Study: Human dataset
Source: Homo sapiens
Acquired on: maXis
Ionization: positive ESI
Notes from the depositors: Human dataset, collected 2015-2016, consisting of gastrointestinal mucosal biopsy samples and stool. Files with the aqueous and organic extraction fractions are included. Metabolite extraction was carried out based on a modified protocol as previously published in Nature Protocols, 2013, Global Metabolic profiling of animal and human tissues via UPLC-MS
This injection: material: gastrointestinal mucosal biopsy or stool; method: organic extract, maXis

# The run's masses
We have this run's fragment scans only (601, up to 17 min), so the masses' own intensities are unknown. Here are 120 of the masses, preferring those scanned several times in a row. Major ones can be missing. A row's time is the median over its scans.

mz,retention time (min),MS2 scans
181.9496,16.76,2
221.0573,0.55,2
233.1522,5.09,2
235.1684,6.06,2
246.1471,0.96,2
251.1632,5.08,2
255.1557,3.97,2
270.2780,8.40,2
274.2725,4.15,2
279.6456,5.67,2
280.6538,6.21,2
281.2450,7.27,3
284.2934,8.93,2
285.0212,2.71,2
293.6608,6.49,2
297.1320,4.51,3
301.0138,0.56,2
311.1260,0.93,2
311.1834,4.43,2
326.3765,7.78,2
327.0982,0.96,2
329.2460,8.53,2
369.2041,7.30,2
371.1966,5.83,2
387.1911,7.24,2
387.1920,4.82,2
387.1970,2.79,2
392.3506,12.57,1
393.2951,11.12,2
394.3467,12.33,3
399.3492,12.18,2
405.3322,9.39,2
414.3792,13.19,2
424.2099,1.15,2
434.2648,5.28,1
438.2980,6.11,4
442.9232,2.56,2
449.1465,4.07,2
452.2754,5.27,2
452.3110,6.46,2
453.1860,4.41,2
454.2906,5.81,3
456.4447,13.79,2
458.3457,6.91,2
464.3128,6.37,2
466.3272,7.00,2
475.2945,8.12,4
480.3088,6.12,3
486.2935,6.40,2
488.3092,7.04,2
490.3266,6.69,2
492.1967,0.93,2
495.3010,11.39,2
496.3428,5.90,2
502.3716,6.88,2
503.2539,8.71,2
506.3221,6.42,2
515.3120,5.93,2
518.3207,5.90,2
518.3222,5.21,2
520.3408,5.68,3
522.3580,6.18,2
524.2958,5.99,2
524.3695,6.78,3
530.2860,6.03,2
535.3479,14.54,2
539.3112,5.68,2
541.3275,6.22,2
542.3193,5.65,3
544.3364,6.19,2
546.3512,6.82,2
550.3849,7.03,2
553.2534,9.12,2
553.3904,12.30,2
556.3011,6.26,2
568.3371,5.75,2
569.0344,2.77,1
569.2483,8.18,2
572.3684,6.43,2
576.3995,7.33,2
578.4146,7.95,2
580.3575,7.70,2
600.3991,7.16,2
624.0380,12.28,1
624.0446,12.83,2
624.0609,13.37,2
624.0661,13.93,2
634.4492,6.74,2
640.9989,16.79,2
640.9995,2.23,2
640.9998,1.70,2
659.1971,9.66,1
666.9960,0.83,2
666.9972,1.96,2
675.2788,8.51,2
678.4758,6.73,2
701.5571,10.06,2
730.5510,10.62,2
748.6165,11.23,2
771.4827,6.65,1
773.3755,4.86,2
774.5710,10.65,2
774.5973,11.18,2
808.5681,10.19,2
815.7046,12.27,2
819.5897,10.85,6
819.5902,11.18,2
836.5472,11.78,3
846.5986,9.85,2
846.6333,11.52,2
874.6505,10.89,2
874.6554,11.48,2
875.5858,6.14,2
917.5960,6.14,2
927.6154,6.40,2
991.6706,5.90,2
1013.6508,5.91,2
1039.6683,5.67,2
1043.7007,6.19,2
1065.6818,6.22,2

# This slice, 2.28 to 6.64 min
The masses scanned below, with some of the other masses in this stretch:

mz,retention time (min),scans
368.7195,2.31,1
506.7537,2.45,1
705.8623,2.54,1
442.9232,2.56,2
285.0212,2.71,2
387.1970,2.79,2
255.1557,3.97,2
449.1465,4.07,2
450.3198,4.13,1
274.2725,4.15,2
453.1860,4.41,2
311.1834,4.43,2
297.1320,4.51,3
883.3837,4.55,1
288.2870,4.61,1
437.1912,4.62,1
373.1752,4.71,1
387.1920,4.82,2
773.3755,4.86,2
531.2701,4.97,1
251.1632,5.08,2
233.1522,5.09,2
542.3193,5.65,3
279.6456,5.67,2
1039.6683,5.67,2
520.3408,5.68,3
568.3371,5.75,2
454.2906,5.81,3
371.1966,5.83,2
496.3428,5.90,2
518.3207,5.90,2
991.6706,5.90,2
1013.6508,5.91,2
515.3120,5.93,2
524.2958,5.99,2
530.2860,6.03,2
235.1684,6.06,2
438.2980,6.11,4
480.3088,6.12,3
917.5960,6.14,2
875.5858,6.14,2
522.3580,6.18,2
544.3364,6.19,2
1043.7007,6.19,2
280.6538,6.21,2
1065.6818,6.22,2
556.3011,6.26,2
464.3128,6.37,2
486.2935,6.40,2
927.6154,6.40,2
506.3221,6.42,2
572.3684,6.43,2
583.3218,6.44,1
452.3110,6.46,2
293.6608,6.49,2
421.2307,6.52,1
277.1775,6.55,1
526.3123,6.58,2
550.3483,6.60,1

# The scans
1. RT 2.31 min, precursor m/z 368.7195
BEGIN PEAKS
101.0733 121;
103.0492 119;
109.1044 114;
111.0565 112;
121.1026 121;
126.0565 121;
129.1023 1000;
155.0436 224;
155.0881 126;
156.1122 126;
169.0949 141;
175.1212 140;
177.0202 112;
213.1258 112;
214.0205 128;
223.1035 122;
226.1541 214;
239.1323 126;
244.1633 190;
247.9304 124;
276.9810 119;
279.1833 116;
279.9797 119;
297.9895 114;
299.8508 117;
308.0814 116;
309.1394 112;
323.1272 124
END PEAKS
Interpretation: Low-mass fragments fit 156.1122 C7H14N3O+, 129.1023 C6H13N2O+, 103.0492 C3H7N2O2+. No formula scored well. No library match.

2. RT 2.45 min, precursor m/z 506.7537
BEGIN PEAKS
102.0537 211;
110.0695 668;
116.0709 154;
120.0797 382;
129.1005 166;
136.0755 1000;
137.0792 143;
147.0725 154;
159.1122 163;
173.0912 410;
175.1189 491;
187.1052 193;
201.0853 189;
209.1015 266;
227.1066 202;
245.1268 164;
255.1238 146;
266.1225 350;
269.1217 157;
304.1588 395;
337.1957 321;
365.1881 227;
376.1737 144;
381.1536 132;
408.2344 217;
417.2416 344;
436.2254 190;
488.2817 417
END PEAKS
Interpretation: Low-mass fragments fit 173.0912 C7H13N2O3+, 159.1122 C7H15N2O2+, 136.0755 C8H10NO+, 120.0797 C8H10N+, 116.0709 C5H10NO2+. Often a marker: 136.0755 (tyrosine immonium), 120.0797 (phenylalanine immonium); isomers are possible. No formula scored well. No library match.

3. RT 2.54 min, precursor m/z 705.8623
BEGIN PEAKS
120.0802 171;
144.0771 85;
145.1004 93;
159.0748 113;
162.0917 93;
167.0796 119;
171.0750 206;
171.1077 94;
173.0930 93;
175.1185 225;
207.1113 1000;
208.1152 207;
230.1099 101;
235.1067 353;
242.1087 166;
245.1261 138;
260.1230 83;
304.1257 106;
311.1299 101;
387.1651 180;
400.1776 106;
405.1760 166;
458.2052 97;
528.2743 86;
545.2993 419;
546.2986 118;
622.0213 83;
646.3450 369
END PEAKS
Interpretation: Low-mass fragments fit 171.0750 C7H11N2O3+, 145.1004 C11H13+, 120.0802 C8H10N+. Often a marker: 120.0802 (phenylalanine immonium); isomers are possible. No formula scored well. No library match.

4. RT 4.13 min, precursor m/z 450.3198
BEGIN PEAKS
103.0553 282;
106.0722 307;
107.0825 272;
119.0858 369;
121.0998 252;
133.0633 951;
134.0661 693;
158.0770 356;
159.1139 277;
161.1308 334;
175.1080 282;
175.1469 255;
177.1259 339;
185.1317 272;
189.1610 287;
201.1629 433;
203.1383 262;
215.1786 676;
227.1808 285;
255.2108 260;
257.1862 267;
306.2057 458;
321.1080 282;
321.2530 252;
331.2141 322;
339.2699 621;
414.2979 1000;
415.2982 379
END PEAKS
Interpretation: Likely Glycoursodeoxycholic acid, CC(CCC(=O)NCC(=O)O)C1CCC2C3C(O)CC4CC(O)CCC4(C)C3CCC12C or a close isomer (C26H43NO5, [M+H]+).

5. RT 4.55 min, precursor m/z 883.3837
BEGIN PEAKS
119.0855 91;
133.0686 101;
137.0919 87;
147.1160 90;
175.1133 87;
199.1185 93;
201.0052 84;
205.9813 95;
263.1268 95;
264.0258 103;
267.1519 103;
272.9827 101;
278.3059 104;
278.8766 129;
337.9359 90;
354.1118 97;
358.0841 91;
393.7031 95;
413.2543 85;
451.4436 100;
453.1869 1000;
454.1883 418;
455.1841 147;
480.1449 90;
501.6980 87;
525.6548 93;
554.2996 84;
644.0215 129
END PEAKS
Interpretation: Best ion formula, uncertain: C48H60NaO14+. Another ion of the same compound would help confirm this.
Fragment ions: m/z 119.0855 C9H11+; m/z 147.1160 C11H15+; m/z 263.1268 C15H19O4+; m/z 264.0258 C12H8O7+•; m/z 455.1841 C29H27O5+

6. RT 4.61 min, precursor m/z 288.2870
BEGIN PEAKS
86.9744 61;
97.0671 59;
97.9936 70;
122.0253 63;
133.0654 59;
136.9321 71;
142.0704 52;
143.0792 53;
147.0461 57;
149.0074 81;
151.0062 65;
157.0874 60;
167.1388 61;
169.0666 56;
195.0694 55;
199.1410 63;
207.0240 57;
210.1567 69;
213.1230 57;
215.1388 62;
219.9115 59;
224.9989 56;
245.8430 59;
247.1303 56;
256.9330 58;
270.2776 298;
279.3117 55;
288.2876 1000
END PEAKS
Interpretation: Best ion formula, uncertain: C17H38NO2+. A better scan would help confirm this.

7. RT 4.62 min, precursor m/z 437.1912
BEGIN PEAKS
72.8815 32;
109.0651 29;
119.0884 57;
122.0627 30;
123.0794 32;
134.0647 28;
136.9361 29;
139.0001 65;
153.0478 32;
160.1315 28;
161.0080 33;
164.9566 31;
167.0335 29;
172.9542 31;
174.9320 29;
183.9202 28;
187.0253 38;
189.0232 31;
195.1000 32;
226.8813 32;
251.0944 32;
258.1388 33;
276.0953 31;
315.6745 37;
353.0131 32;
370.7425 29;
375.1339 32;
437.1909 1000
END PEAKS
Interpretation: Best ion formula, uncertain: C24H30NaO6+. A better scan would help confirm this.

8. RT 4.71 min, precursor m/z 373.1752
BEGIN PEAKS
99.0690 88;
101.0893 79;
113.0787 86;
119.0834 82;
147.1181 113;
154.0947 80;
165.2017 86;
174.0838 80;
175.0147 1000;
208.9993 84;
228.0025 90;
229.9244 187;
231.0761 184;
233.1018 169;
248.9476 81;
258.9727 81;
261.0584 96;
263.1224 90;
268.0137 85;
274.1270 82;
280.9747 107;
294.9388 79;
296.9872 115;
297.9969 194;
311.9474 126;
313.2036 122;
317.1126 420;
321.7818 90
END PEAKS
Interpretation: Best ion formula, uncertain: C20H25N2O5+.

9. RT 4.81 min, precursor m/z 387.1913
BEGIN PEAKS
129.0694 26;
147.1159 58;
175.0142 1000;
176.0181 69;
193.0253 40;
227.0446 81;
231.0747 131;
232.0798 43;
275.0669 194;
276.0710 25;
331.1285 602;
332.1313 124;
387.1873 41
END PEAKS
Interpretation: Best ion formula, uncertain: C19H32O6P+.
Chance of each structure for C19H31O6P [M+H]+: CC(C)(C)c1ccc(OP2(=O)OCC(CO)(CO)CO2)c(C(C)(C)C)c1 (in silico) 0.18; other 0.82
Fragment ions: m/z 147.1159 C11H15+; m/z 175.0142 C6H8O4P+; m/z 193.0253 C6H10O5P+; m/z 275.0669 C11H16O6P+; m/z 331.1285 C15H24O6P+ (C4H8 lost); m/z 387.1873 C19H32O6P+ (precursor)

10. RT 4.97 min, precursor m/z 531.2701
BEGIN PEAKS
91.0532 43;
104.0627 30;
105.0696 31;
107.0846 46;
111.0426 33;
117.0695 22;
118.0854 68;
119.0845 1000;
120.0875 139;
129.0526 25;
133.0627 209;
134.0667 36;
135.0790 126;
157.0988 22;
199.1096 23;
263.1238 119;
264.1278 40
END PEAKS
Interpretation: Low-mass fragments fit 119.0845 C9H11+, 118.0854 C5H12NO2+. No formula scored well. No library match.

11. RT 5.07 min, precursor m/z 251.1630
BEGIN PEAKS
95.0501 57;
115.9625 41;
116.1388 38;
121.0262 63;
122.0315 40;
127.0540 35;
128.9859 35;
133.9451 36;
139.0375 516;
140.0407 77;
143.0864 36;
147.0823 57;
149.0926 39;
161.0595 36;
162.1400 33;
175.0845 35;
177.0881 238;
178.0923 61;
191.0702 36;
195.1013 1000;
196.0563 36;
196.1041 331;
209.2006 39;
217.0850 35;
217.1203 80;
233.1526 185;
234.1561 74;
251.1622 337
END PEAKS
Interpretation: Ion C15H23O3+, likely [M+H]+ of C15H22O3; structure open. A better scan would help confirm this.
Fragment ions: m/z 139.0375 C7H7O3+; m/z 195.1013 C11H15O3+ (C4H8 lost); m/z 233.1526 C15H21O2+ (H2O lost); m/z 251.1622 C15H23O3+ (precursor)

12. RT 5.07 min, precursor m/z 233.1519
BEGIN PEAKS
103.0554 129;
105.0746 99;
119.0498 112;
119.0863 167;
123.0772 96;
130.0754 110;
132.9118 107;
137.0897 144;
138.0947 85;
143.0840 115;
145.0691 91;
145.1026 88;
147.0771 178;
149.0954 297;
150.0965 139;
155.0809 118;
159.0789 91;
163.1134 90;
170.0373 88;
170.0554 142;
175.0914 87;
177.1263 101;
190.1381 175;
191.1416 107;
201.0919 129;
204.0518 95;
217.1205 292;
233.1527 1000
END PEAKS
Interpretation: Ion formula C15H21O2+; adduct and structure open. A better scan would help confirm this.

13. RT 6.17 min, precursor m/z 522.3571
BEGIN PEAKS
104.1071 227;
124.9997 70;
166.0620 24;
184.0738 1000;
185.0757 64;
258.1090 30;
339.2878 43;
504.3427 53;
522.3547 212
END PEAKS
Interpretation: Ion formula C26H53NO7P+; adduct and structure open.

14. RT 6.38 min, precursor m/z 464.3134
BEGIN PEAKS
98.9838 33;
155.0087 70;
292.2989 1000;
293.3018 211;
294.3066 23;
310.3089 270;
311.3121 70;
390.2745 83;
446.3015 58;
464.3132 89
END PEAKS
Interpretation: C23H46NO6P, seen as [M+H]+: LPE O-18:2.
Fragment ions: m/z 292.2989 C20H38N+; m/z 310.3089 C20H40NO+; m/z 390.2745 C20H41NO4P+ (C3H6O2 lost); m/z 446.3015 C23H45NO5P+ (H2O lost); m/z 464.3132 C23H47NO6P+ (precursor)

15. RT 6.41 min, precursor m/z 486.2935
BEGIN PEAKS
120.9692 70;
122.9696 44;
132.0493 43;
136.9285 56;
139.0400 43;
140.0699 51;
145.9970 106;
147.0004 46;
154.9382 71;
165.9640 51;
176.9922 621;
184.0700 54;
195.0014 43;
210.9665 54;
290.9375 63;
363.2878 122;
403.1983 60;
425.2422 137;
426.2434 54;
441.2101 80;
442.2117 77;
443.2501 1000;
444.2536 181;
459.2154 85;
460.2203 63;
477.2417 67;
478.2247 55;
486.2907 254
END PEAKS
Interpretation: Comes out with scan 14, and the two masses fit one molecule, C23H46NO6P, as [M+H]+ there and [M+Na]+ here. A weak lead: LPE O-18:2, C23H46NO6P, [M+Na]+. A better scan would help confirm this.
Fragment ions: m/z 140.0699 C7H10NO2+; m/z 145.9970 C2H6NNaO3P+; m/z 176.9922 C3H7NaO5P+; m/z 195.0014 C3H9NaO6P+; m/z 425.2422 C21H39NaO5P+ (C2H7NO lost); m/z 443.2501 C21H41NaO6P+ (C2H5N lost); m/z 486.2907 C23H46NNaO6P+ (precursor)

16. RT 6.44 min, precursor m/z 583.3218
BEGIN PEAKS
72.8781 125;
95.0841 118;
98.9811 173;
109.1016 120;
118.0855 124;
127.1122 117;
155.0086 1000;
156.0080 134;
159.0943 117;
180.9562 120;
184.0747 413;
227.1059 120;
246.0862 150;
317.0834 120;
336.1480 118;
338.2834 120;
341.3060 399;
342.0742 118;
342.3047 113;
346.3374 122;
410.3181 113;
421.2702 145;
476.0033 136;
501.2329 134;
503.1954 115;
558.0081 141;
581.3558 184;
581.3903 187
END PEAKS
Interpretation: Neutral losses: C6H10O5 to 421.2702. Low-mass fragments fit 118.0855 C5H12NO2+, 109.1016 C8H13+. No formula scored well. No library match.

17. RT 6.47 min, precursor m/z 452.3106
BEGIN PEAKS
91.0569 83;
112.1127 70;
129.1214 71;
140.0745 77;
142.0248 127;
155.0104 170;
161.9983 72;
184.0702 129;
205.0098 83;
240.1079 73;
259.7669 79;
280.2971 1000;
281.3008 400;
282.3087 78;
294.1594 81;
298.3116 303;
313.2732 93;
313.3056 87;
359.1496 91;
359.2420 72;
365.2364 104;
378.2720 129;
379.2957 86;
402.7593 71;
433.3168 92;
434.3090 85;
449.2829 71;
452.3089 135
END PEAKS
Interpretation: Best ion formula, uncertain: C22H47NO6P+.

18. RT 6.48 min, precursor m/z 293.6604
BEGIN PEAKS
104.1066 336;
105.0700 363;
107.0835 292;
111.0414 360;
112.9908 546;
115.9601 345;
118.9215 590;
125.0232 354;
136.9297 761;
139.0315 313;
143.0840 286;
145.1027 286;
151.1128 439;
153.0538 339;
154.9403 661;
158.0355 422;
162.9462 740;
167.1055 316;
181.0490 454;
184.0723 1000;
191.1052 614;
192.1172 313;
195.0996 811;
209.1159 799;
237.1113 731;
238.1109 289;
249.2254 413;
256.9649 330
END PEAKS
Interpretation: No formula scored well. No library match.

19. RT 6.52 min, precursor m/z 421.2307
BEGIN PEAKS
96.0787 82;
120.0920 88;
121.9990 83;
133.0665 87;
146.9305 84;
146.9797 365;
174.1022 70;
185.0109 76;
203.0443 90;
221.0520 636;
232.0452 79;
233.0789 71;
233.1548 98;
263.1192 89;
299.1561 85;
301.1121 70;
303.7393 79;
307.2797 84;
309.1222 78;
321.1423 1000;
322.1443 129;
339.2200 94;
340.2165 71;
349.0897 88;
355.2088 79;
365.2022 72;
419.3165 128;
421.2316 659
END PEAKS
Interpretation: Tentatively Tri(butoxyethyl)phosphate, CCCCOCCOP(=O)(OCCOCCCC)OCCOCCCC (C18H39O7P, [M+Na]+).

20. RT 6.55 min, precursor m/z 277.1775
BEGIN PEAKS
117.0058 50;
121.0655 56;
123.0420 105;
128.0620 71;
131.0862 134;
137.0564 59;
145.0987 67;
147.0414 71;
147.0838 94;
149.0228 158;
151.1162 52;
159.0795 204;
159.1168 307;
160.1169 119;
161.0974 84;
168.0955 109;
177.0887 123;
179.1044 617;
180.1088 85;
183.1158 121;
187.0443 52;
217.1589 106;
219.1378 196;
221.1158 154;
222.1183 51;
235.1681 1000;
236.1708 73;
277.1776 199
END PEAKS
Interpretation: Ion C17H25O3+, likely [M+H]+ of C17H24O3; structure open. A better scan would help confirm this.
Fragment ions: m/z 149.0228 C8H5O3+; m/z 159.0795 C11H11O+; m/z 159.1168 C12H15+; m/z 183.1158 C14H15+; m/z 217.1589 C15H21O+ (C2H4O2 lost); m/z 219.1378 C14H19O2+ (C3H6O lost); m/z 221.1158 C13H17O3+ (C4H8 lost); m/z 235.1681 C15H23O2+ (C2H2O lost); m/z 277.1776 C17H25O3+ (precursor)

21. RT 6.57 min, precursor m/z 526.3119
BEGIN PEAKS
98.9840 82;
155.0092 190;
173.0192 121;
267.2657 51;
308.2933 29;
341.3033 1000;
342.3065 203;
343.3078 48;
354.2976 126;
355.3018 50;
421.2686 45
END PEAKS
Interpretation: Likely the lipid LPS 18:0 (C24H48NO9P, [M+H]+).
Fragment ions: m/z 98.9840 H4O4P+; m/z 155.0092 C3H8O5P+; m/z 341.3033 C21H41O3+; m/z 354.2976 C21H40NO3+; m/z 421.2686 C21H42O6P+

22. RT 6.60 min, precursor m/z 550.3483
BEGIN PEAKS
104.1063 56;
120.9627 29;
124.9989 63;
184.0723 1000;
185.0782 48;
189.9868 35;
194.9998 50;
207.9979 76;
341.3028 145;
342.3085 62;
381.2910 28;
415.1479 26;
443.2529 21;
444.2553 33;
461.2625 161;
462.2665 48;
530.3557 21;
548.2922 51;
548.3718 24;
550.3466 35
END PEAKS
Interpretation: Likely the lipid PC 19:1 (C27H52NO8P, [M+H]+).
Fragment ions: m/z 104.1063 C5H14NO+; m/z 124.9989 C2H6O4P+; m/z 341.3028 C21H41O3+; m/z 461.2625 C23H42O7P+ (C4H11NO lost); m/z 550.3466 C27H53NO8P+ (precursor)

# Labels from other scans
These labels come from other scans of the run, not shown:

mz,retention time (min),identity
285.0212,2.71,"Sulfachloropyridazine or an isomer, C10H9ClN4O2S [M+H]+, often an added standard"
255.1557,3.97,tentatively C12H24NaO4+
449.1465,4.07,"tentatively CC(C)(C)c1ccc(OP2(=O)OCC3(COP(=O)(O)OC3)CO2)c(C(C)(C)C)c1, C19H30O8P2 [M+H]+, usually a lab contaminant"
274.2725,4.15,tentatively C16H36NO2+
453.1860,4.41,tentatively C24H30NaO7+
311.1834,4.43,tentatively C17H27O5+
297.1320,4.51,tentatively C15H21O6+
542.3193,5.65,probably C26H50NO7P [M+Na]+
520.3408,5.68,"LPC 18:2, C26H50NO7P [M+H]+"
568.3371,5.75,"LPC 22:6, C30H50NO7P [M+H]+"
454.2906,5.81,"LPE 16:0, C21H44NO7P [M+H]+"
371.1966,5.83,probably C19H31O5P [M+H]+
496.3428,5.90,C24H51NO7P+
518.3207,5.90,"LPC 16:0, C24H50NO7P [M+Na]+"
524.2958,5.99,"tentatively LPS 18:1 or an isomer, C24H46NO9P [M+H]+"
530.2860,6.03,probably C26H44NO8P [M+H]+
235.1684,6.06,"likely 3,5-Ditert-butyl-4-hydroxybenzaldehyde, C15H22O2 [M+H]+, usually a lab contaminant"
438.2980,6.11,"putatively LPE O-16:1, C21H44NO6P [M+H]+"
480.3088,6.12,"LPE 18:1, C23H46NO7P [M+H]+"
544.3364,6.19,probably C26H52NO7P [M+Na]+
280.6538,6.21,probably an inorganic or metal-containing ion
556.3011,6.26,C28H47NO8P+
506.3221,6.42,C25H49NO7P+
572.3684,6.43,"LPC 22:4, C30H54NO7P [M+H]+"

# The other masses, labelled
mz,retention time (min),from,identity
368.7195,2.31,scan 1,not assigned
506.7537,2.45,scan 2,not assigned
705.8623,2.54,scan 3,not assigned
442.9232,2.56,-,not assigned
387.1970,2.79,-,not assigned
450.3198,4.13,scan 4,"likely Glycoursodeoxycholic acid or an isomer, C26H43NO5 [M+H]+"
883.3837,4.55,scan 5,tentatively C48H60NaO14+
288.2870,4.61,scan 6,tentatively C17H38NO2+
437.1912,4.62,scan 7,tentatively C24H30NaO6+
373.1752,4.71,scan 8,tentatively C20H25N2O5+
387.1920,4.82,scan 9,tentatively C19H32O6P+
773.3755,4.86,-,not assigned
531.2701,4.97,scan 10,not assigned
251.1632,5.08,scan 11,probably C15H22O3 [M+H]+
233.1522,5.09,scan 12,probably C15H21O2+
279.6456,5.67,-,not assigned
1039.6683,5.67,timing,probably [2M+H]+ of the molecule that gives 542.3193 (C26H50NO7P)
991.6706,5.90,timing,probably [2M+H]+ of the molecule that gives 518.3207 (LPC 16:0)
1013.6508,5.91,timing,probably [2M+Na]+ of the molecule that gives 518.3207 (LPC 16:0)
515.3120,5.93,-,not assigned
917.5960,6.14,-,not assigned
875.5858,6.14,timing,probably [2M+H]+ of the molecule that gives 438.2980 (putatively LPE O-16:1)
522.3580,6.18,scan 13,probably C26H53NO7P+
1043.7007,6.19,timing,probably [2M+H]+ of the molecule that gives 544.3364 (C26H52NO7P)
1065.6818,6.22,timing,probably [2M+Na]+ of the molecule that gives 544.3364 (C26H52NO7P)
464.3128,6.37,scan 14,"putatively LPE O-18:2, C23H46NO6P [M+H]+"
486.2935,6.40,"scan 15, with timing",probably [M+Na]+ of the molecule that gives 464.3128 (putatively LPE O-18:2)
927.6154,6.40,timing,probably [2M+H]+ of the molecule that gives 464.3128 (putatively LPE O-18:2)
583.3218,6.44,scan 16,not assigned
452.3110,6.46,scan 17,tentatively C22H47NO6P+
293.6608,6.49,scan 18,not assigned
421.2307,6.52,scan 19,"tentatively Tri(butoxyethyl)phosphate, C18H39O7P [M+Na]+, usually a lab contaminant"
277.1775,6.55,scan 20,probably C17H24O3 [M+H]+
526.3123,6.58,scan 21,"likely LPS 18:0, C24H48NO9P [M+H]+"
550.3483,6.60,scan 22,"likely PC 19:1, C27H52NO8P [M+H]+"

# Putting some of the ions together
- At 5.65 min, 2 masses probably come from one molecule, C26H50NO7P: 542.3193 [M+Na]+ and 1039.6683 [2M+H]+.
- At 5.90 min, 3 masses probably come from one molecule, LPC 16:0 (C24H50NO7P): 518.3207 [M+Na]+, 991.6706 [2M+H]+ and 1013.6508 [2M+Na]+.
- At 6.11 min, 2 masses probably come from one molecule, putatively LPE O-16:1 (C21H44NO6P): 438.2980 [M+H]+ and 875.5858 [2M+H]+.
- At 6.19 min, 3 masses probably come from one molecule, C26H52NO7P: 544.3364 [M+Na]+, 1043.7007 [2M+H]+ and 1065.6818 [2M+Na]+.
- At 6.37 min, 3 masses probably come from one molecule, putatively LPE O-18:2 (C23H46NO6P): 464.3128 [M+H]+, 486.2935 [M+Na]+ and 927.6154 [2M+H]+.